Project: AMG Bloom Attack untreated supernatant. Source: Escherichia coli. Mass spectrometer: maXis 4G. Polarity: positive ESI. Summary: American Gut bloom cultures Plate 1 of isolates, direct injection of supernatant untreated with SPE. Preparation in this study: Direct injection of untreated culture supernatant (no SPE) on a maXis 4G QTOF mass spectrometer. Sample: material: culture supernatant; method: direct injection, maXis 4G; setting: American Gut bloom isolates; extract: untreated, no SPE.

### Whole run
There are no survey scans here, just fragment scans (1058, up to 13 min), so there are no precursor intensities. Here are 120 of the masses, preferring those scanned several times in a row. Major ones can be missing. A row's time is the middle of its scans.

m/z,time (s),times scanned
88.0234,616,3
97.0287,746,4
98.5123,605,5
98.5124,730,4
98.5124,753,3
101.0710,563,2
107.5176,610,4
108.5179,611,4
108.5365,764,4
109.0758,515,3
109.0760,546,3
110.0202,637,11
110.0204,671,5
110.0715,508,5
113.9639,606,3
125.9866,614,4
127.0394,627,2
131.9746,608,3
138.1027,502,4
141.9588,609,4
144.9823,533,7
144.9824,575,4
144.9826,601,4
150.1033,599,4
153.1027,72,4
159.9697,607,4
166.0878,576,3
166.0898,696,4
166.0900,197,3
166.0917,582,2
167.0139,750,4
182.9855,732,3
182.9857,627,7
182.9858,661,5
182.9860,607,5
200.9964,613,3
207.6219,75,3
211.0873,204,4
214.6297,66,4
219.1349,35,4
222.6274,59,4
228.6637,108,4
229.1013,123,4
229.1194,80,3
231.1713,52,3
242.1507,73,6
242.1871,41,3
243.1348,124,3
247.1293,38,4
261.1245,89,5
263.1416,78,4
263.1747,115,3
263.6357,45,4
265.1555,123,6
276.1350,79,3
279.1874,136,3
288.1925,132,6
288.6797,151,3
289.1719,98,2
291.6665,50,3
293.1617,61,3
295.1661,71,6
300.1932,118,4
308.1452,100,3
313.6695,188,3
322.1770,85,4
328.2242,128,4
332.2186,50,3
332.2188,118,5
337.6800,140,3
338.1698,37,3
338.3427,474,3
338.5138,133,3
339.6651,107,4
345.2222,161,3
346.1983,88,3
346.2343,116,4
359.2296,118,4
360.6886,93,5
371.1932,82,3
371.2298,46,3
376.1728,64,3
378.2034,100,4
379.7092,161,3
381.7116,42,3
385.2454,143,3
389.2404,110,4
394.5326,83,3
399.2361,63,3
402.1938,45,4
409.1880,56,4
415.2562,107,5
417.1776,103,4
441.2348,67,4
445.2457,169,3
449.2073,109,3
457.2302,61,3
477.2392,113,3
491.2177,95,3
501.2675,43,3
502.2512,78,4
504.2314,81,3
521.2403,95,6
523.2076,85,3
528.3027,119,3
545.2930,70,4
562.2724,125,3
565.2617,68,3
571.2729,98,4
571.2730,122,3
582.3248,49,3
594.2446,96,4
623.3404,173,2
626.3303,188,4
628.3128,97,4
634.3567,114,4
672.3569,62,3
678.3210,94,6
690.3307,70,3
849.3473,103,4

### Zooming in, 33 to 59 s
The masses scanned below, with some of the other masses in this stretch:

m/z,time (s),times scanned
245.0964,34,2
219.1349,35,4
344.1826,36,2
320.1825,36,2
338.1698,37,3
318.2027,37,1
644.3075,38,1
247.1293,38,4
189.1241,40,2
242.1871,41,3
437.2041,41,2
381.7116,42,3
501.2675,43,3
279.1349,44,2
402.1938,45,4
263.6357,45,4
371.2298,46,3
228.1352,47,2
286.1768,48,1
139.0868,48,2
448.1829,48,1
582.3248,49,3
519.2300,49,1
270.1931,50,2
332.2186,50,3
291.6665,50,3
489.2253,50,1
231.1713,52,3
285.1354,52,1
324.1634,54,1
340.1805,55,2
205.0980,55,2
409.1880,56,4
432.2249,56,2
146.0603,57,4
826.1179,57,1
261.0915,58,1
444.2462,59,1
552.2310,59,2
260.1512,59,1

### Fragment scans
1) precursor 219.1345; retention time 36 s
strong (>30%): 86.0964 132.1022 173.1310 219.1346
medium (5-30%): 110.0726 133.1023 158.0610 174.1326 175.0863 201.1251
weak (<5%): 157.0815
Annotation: Tentatively Serylleucine, CC(C)CC(NC(=O)C(N)CO)C(=O)O or a related isomer (C9H18N2O4, [M+H]+). A better scan would help confirm this. (p = 0.54).
Peaks: 86.0964: C5H12N+ (loss of C4H7NO4); 132.1022: C6H14NO2+ (loss of C3H5NO2); 219.1346: C9H19N2O4+ (precursor)

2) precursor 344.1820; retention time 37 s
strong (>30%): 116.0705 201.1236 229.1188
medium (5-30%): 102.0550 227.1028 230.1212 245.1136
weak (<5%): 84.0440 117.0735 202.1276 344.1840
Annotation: Tentatively Val-Glu-Pro, CC(C)C(N)C(=O)NC(CCC(=O)O)C(=O)N1CCCC1C(=O)O or a related isomer (C15H25N3O6, [M+H]+). (p = 0.65). Class: Carboxylic acids and derivatives.
Peaks: 84.0440: C4H6NO+; 102.0550: C4H8NO2+; 116.0705: C5H10NO2+; 201.1236: C9H17N2O3+ (loss of C6H9NO3); 227.1028: C10H15N2O4+ (loss of C5H11NO2); 229.1188: C10H17N2O4+ (loss of C5H9NO2); 245.1136: C10H17N2O5+ (loss of C5H9NO); 344.1840: C15H26N3O6+ (precursor)

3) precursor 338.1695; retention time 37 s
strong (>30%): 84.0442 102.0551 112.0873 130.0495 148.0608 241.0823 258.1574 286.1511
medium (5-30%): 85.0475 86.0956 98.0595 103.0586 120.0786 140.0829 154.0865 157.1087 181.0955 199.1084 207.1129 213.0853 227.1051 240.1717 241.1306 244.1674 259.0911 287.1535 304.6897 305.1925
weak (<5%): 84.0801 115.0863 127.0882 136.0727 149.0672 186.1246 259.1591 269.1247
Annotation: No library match. Formula: undetermined. Fragments with one fitting formula: 130.0495 C5H8NO3+, 102.0551 C4H8NO2+, 86.0956 C5H12N+, 84.0442 C4H6NO+.

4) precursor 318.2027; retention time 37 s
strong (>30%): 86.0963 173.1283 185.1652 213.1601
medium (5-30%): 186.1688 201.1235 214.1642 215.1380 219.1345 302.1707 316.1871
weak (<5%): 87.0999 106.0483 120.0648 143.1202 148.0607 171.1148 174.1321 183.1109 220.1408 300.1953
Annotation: Tentatively Ile-Ser-Val, CCC(C)C(N)C(=O)NC(CO)C(=O)NC(C(=O)O)C(C)C or a related isomer (C14H27N3O5, [M+H]+). (p = 0.50).
Peaks: 86.0963: C5H12N+; 120.0648: C4H10NO3+ (loss of C10H18N2O2); 173.1283: C8H17N2O2+ (loss of C6H11NO3); 185.1652: C10H21N2O+ (loss of C4H7NO4); 201.1235: C9H17N2O3+ (loss of C5H11NO2); 213.1601: C11H21N2O2+ (loss of C3H7NO3); 215.1380: C10H19N2O3+ (loss of C4H9NO2); 219.1345: C9H19N2O4+ (loss of C5H9NO); 302.1707: C13H24N3O5+ (loss of CH4)

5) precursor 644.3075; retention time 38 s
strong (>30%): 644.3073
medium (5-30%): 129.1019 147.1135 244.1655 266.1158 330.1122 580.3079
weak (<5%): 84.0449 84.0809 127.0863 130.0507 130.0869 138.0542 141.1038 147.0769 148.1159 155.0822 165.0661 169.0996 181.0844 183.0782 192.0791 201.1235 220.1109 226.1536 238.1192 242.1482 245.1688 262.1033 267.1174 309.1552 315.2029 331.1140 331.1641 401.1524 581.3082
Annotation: Tentative composition C27H46N7O9S+. (p = 0.68).
Peaks: 84.0449: C4H6NO+; 84.0809: C5H10N+; 127.0863: C6H11N2O+; 129.1019: C6H13N2O+; 130.0507: C5H8NO3+; 130.0869: C6H12NO2+; 147.0769: C5H11N2O3+; 147.1135: C6H15N2O2+; 155.0822: C7H11N2O2+; 165.0661: C8H9N2O2+; 181.0844: C6H9N6O+; 226.1536: C9H18N6O+•; 238.1192: C11H16N3O3+; 244.1655: C11H22N3O3+; 262.1033: C9H16N3O6+; 315.2029: C14H27N4O4+; 580.3079: C26H42N7O8+ (loss of CH4OS); 644.3073: C27H46N7O9S+ (precursor)

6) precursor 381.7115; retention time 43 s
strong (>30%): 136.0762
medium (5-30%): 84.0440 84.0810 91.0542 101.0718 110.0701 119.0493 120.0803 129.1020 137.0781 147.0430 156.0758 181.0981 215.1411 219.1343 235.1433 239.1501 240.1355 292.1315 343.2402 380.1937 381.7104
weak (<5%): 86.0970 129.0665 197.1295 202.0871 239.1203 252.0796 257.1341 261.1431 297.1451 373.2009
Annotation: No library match. Formula: undetermined. Fragments with one fitting formula: 136.0762 C8H10NO+, 120.0803 C8H10N+, 101.0718 C4H9N2O+, 91.0542 C7H7+, 84.0810 C5H10N+, 84.0440 C4H6NO+.

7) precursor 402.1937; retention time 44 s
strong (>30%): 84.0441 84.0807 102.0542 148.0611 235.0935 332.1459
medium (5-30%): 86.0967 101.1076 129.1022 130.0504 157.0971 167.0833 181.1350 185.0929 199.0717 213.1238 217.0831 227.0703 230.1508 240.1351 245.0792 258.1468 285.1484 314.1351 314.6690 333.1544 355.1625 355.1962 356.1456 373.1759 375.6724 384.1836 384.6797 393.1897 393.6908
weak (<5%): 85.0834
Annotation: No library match. Formula: undetermined. Mass differences fit H2O to 384.1836. Fragments with one fitting formula: 130.0504 C5H8NO3+, 102.0542 C4H8NO2+, 101.1076 C5H13N2+, 86.0967 C5H12N+, 84.0807 C5H10N+, 84.0441 C4H6NO+.

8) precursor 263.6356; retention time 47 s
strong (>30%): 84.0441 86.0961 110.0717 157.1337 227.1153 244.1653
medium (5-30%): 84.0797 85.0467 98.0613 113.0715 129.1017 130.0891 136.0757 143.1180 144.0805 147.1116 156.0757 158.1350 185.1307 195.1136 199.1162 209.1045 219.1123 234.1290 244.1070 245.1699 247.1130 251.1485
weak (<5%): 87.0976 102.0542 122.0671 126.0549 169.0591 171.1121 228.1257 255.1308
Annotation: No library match. Formula: undetermined.

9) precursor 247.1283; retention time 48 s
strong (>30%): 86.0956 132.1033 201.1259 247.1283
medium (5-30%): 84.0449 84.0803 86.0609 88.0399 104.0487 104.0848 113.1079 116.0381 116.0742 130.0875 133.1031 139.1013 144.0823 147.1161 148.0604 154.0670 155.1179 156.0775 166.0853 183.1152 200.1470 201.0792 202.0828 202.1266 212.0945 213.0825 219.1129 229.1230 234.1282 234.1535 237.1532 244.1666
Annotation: Ion formula C10H19N2O5+; adduct and structure open. A better scan would help confirm this.

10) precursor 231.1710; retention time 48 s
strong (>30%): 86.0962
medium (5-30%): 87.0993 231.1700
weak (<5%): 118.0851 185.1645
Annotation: Tentatively H-Ile-Val-OH, CCC(C)C(N)C(=O)NC(C(=O)O)C(C)C or a related isomer (C11H22N2O3, [M+H]+). (p = 0.51).
Peaks: 86.0962: C5H12N+ (loss of C6H11NO3); 231.1700: C11H23N2O3+ (precursor)

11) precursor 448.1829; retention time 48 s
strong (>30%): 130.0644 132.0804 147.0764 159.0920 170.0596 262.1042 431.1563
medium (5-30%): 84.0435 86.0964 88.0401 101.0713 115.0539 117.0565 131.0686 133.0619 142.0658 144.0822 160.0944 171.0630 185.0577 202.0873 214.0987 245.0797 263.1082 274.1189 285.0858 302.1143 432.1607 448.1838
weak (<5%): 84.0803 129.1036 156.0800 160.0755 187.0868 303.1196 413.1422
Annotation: Likely NC(=O)CCC(NC(=O)C(CC(=O)O)NC(=O)C(N)Cc1c[nH]c2ccccc12)C(=O)O or a close isomer (C20H25N5O7, [M+H]+). (p = 0.71). Class: Polypeptides.
Peaks: 84.0803: C5H10N+; 86.0964: C5H12N+; 88.0401: C3H6NO2+; 101.0713: C4H9N2O+; 115.0539: C9H7+; 130.0644: C9H8N+; 132.0804: C9H10N+; 133.0619: C4H9N2O3+; 142.0658: C10H8N+; 147.0764: C5H11N2O3+; 159.0920: C10H11N2+; 160.0755: C10H10NO+; 170.0596: C11H8NO+; 202.0873: C12H12NO2+; 214.0987: C12H12N3O+; 262.1042: C9H16N3O6+ (loss of C11H10N2O); 274.1189: C14H16N3O3+ (loss of C6H10N2O4); 302.1143: C15H16N3O4+ (loss of C5H10N2O3); 431.1563: C20H23N4O7+ (loss of NH3); 448.1838: C20H26N5O7+ (precursor)

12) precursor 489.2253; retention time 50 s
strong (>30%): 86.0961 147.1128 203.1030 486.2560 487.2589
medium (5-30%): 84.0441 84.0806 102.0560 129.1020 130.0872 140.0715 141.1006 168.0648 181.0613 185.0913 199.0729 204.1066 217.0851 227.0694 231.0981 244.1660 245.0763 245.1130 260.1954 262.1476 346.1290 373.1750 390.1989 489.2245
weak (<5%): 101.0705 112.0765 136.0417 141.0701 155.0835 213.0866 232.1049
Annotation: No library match. Formula: undetermined. Fragments with one fitting formula: 147.1128 C6H15N2O2+, 140.0715 C7H10NO2+, 130.0872 C6H12NO2+, 102.0560 C4H8NO2+, 86.0961 C5H12N+, 84.0806 C5H10N+, 84.0441 C4H6NO+.

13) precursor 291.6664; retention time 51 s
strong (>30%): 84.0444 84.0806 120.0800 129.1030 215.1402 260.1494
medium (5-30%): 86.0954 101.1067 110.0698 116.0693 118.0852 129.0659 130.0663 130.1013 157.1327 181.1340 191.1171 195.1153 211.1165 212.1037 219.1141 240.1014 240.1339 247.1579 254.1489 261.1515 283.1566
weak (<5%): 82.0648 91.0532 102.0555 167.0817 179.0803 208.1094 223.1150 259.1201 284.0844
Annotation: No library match. Formula: undetermined. Fragments with one fitting formula: 84.0806 C5H10N+, 84.0444 C4H6NO+.

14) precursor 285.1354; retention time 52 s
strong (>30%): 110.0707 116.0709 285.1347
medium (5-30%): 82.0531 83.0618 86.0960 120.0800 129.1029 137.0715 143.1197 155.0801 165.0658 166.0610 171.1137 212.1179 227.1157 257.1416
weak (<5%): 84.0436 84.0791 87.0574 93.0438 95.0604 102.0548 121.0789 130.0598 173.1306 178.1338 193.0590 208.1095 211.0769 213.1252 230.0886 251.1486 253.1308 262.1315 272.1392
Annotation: Tentatively CYCLO(-HIS-PHE), O=C1NC(Cc2cnc[nH]2)C(=O)NC1Cc1ccccc1 or a related isomer (C15H16N4O2, [M+H]+). (p = 0.59).
Peaks: 84.0436: C4H6NO+; 86.0960: C5H12N+ (loss of C10H5N3O2); 95.0604: C5H7N2+ (loss of C10H10N2O2); 102.0548: C4H8NO2+ (loss of C11H9N3); 110.0707: C5H8N3+ (loss of C10H9NO2); 116.0709: C5H10NO2+ (loss of C10H7N3); 120.0800: C8H10N+ (loss of C7H7N3O2); 137.0715: C7H9N2O+ (loss of C8H8N2O); 165.0658: C8H9N2O2+ (loss of C7H8N2); 166.0610: C7H8N3O2+ (loss of C8H9N); 212.1179: C13H14N3+ (loss of C2H3NO2); 257.1416: C14H17N4O+ (loss of CO); 285.1347: C15H17N4O2+ (precursor)

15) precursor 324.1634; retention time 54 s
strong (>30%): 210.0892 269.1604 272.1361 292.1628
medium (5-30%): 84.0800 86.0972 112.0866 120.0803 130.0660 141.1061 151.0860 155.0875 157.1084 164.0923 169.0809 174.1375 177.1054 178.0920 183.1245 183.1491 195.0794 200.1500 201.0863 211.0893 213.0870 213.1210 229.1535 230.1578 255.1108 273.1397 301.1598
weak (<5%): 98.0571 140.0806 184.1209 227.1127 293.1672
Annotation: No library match. Formula: undetermined. Fragments with one fitting formula: 130.0660 C9H8N+, 120.0803 C8H10N+, 112.0866 C5H10N3+, 86.0972 C5H12N+, 84.0800 C5H10N+.

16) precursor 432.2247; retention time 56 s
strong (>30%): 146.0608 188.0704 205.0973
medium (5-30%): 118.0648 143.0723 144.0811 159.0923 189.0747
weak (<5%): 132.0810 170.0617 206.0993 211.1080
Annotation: Tentatively CC(C)CC(NC(=O)C(N)CC(N)=O)C(=O)NC(Cc1c[nH]c2ccccc12)C(=O)O or a related isomer (C21H29N5O5, [M+H]+). (p = 0.52).
Peaks: 118.0648: C8H8N+; 144.0811: C10H10N+; 146.0608: C9H8NO+; 159.0923: C10H11N2+; 188.0704: C11H10NO2+; 205.0973: C11H13N2O2+
Chance of each structure for C21H29N5O5 [M+H]+: CC(C)CC(NC(=O)C(N)CC(N)=O)C(=O)NC(Cc1c[nH]c2ccccc12)C(=O)O, p=0.23; CCC(C)C(NC(=O)C(N)CC(N)=O)C(=O)NC(Cc1c[nH]c2ccccc12)C(=O)O, p=0.07; not listed, p=0.70

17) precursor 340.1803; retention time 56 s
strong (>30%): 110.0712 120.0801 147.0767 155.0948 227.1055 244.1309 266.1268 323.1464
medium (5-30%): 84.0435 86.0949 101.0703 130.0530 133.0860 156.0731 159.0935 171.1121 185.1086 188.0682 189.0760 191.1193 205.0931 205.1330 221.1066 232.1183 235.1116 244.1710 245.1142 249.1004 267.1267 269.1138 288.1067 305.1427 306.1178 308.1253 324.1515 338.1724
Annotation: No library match. Formula: undetermined. Mass differences fit H2O + NH3 to 305.1427. Fragments with one fitting formula: 101.0703 C4H9N2O+.

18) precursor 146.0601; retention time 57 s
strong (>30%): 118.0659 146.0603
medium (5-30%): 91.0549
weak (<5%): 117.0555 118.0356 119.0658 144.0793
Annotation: Ion formula C9H8NO+; adduct and structure open. A better scan would help confirm this. (p = 0.93).
Peaks: 91.0549: C7H7+ (loss of C2HNO); 118.0659: C8H8N+ (loss of CO); 146.0603: C9H8NO+ (precursor)

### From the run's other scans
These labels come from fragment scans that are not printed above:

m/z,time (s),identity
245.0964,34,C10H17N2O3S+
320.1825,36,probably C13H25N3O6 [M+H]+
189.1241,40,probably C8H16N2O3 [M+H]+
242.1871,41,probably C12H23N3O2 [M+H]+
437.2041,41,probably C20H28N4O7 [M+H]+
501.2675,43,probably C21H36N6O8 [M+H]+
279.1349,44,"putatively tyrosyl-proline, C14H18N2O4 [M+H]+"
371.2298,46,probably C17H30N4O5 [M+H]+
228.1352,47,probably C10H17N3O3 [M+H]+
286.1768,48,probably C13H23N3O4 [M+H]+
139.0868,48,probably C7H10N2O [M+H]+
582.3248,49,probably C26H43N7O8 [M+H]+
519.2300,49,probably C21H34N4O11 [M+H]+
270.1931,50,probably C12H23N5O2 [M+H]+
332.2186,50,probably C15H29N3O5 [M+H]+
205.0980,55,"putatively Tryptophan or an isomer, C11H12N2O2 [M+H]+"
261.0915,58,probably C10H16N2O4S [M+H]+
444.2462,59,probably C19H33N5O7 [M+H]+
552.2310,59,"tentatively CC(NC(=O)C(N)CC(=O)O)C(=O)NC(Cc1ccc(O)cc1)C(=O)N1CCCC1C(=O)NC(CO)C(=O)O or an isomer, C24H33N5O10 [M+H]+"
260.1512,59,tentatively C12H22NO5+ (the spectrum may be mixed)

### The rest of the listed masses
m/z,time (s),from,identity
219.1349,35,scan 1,"tentatively Serylleucine or an isomer, C9H18N2O4 [M+H]+"
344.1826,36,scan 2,"tentatively Val-Glu-Pro or an isomer, C15H25N3O6 [M+H]+"
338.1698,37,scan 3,unlabelled
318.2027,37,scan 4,"tentatively Ile-Ser-Val or an isomer, C14H27N3O5 [M+H]+"
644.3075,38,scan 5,tentatively C27H46N7O9S+
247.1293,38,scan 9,probably C10H19N2O5+
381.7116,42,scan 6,unlabelled
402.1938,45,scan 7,unlabelled
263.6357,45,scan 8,unlabelled
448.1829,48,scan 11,"likely NC(=O)CCC(NC(=O)C(CC(=O)O)NC(=O)C(N)Cc1c[nH]c2ccccc12)C(=O)O or an isomer, C20H25N5O7 [M+H]+"
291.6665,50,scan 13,unlabelled
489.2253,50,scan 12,unlabelled
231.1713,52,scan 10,"tentatively H-Ile-Val-OH or an isomer, C11H22N2O3 [M+H]+"
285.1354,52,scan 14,"tentatively CYCLO(-HIS-PHE) or an isomer, C15H16N4O2 [M+H]+"
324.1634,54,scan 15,unlabelled
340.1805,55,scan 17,unlabelled
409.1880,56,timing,probably [2M+H]+ of the molecule that gives 205.0980 (putatively Tryptophan or an isomer)
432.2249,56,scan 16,"tentatively CC(C)CC(NC(=O)C(N)CC(N)=O)C(=O)NC(Cc1c[nH]c2ccccc12)C(=O)O or an isomer, C21H29N5O5 [M+H]+"
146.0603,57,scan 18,probably C9H8NO+
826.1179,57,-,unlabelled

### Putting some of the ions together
- At 55 s, 2 masses probably come from one molecule, putatively Tryptophan or an isomer (C11H12N2O2): 205.0980 [M+H]+ and 409.1880 [2M+H]+.